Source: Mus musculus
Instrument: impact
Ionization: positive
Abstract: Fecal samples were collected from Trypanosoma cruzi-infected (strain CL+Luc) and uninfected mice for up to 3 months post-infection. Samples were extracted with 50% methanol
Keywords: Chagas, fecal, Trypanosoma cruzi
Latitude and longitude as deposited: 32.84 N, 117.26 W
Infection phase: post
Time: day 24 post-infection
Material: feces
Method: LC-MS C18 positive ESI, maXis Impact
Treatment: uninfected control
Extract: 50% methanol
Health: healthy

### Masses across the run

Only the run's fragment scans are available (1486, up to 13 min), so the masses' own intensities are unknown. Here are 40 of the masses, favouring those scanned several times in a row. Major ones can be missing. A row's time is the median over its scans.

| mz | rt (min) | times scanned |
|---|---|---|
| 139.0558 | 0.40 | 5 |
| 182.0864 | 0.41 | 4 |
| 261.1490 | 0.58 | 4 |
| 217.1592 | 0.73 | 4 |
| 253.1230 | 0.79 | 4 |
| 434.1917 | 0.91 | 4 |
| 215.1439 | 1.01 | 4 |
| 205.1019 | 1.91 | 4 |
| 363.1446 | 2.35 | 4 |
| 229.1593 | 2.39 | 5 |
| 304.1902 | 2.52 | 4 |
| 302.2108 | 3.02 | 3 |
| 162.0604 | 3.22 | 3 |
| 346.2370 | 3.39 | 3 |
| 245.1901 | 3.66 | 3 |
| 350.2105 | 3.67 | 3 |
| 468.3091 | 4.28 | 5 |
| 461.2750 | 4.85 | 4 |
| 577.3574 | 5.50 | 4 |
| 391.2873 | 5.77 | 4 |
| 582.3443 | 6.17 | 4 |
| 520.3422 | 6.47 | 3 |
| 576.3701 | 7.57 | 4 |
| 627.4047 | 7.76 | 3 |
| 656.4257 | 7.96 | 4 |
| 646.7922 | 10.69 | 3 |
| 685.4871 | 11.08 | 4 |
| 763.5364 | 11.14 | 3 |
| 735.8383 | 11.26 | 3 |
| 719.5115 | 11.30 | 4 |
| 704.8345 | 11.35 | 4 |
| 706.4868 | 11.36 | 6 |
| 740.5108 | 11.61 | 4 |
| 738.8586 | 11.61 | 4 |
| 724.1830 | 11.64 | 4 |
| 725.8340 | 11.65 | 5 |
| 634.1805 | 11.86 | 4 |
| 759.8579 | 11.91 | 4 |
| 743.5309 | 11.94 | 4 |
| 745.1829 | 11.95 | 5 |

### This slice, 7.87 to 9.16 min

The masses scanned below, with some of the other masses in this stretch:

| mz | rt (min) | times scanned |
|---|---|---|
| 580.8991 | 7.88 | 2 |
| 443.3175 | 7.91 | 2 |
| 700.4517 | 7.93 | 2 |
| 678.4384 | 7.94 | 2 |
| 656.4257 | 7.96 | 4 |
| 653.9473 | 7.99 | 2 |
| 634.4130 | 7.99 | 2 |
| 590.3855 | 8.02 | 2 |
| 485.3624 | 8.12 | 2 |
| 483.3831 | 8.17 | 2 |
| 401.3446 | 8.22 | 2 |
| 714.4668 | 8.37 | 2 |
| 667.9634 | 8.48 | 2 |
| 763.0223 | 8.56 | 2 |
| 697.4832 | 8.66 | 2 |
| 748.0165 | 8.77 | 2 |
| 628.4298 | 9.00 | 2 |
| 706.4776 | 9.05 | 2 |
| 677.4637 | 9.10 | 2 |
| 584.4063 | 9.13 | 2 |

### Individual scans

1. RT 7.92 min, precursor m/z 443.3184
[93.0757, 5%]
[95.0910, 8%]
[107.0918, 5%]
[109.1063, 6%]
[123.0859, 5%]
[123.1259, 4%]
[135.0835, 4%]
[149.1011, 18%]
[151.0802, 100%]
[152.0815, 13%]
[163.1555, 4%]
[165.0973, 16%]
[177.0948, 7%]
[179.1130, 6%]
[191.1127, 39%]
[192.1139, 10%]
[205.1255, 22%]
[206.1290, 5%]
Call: Best ion formula, uncertain: C28H43O4+. A better scan would help confirm this. Much of the strong signal is not assigned to this ion.

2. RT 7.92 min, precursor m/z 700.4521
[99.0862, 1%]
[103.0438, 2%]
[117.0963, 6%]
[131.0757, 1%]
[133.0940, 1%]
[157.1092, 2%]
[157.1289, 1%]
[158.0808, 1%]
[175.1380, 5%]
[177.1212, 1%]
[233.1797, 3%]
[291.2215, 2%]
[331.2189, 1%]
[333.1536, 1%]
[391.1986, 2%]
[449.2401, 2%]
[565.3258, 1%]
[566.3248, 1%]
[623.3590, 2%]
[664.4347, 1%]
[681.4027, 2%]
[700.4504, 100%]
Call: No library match. Formula: undetermined. Precursor loses 2 H2O to 664.4347.

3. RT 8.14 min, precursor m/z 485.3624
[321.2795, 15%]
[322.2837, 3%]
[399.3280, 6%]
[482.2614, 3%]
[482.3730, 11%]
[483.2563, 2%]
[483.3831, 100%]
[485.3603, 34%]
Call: Ion formula C29H50NaO4+; adduct and structure open. Another ion of the same compound would help confirm this. Much of the strong signal is not assigned to this ion.

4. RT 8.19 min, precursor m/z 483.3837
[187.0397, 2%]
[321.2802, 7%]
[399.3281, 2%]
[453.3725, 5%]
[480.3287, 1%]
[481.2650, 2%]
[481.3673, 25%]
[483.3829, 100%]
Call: Best ion formula, uncertain: C30H52NaO3+. A better scan would help confirm this.

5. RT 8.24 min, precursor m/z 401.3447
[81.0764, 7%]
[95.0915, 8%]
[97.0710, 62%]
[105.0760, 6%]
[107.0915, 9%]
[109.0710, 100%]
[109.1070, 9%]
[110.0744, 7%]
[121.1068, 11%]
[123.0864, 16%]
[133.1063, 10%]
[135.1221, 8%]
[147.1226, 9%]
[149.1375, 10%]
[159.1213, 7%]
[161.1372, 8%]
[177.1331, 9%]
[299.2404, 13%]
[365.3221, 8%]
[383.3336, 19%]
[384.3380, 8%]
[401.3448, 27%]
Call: Ion C27H45O2+, likely [M+H]+ of C27H44O2; structure open. Much of the strong signal is not assigned to this ion.

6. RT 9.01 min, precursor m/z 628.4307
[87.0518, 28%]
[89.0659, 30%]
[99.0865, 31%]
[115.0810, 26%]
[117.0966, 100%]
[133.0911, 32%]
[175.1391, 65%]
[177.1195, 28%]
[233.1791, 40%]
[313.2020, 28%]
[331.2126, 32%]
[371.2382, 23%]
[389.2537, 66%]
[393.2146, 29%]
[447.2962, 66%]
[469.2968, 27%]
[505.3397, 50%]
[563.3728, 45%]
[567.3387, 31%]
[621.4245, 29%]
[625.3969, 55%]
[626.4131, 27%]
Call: Reads as siloxane background ion. A better scan would help confirm this.

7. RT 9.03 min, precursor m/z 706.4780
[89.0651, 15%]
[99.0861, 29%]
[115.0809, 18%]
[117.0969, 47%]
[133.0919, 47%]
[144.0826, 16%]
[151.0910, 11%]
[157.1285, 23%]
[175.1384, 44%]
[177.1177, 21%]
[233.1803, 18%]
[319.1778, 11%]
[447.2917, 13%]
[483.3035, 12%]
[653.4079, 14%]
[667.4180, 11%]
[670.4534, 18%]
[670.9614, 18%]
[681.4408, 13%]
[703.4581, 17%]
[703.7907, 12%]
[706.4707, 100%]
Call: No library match. Formula: undetermined. Precursor loses 2 H2O to 670.4534. Small ions: 144.0826 C10H10N+.

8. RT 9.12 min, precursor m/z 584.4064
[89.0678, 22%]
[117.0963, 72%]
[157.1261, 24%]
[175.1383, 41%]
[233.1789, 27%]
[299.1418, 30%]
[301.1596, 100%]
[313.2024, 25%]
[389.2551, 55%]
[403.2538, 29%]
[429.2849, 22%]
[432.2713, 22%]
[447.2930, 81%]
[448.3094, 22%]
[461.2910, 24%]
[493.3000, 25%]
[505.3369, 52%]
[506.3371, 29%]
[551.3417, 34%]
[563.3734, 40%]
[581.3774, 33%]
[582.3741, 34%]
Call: Best ion formula, uncertain: C28H58NO11+. This spectrum alone may not be enough to confirm it. Much of the strong signal is not assigned to this ion.

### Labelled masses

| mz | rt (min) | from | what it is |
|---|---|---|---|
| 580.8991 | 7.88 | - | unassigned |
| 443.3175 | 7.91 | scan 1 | tentatively C28H43O4+ (the spectrum may be mixed) |
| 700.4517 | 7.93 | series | likely an ethoxylated polymer, in a series 44.026 Da apart in neutral mass |
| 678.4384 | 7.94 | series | likely an ethoxylated polymer, in a series 44.026 Da apart in neutral mass |
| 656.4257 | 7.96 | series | likely an ethoxylated polymer, in a series 44.026 Da apart in neutral mass |
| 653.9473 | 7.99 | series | likely an ethoxylated polymer, in a series 44.026 Da apart in neutral mass |
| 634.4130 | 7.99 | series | likely an ethoxylated polymer, in a series 44.026 Da apart in neutral mass |
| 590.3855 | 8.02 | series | likely an ethoxylated polymer, in a series 44.026 Da apart in neutral mass |
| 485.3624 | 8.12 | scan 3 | probably C29H50NaO4+ (the spectrum may be mixed) |
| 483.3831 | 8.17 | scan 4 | tentatively C30H52NaO3+ |
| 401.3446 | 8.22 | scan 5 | probably C27H44O2 [M+H]+ (the spectrum may be mixed) |
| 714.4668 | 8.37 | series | likely an ethoxylated polymer, in a series 44.026 Da apart in neutral mass |
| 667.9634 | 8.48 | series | likely an ethoxylated polymer, in a series 44.026 Da apart in neutral mass |
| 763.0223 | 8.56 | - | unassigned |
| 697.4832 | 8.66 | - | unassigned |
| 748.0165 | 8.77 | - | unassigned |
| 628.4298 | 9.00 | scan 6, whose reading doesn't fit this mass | likely an ethoxylated polymer, in a series 44.026 Da apart in neutral mass |
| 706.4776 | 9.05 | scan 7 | unassigned |
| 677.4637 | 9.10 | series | likely an ethoxylated polymer, in a series 44.026 Da apart in neutral mass |
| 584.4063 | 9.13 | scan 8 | tentatively C28H58NO11+ (the spectrum may be mixed), in a PEG-type series, so probably a contaminant |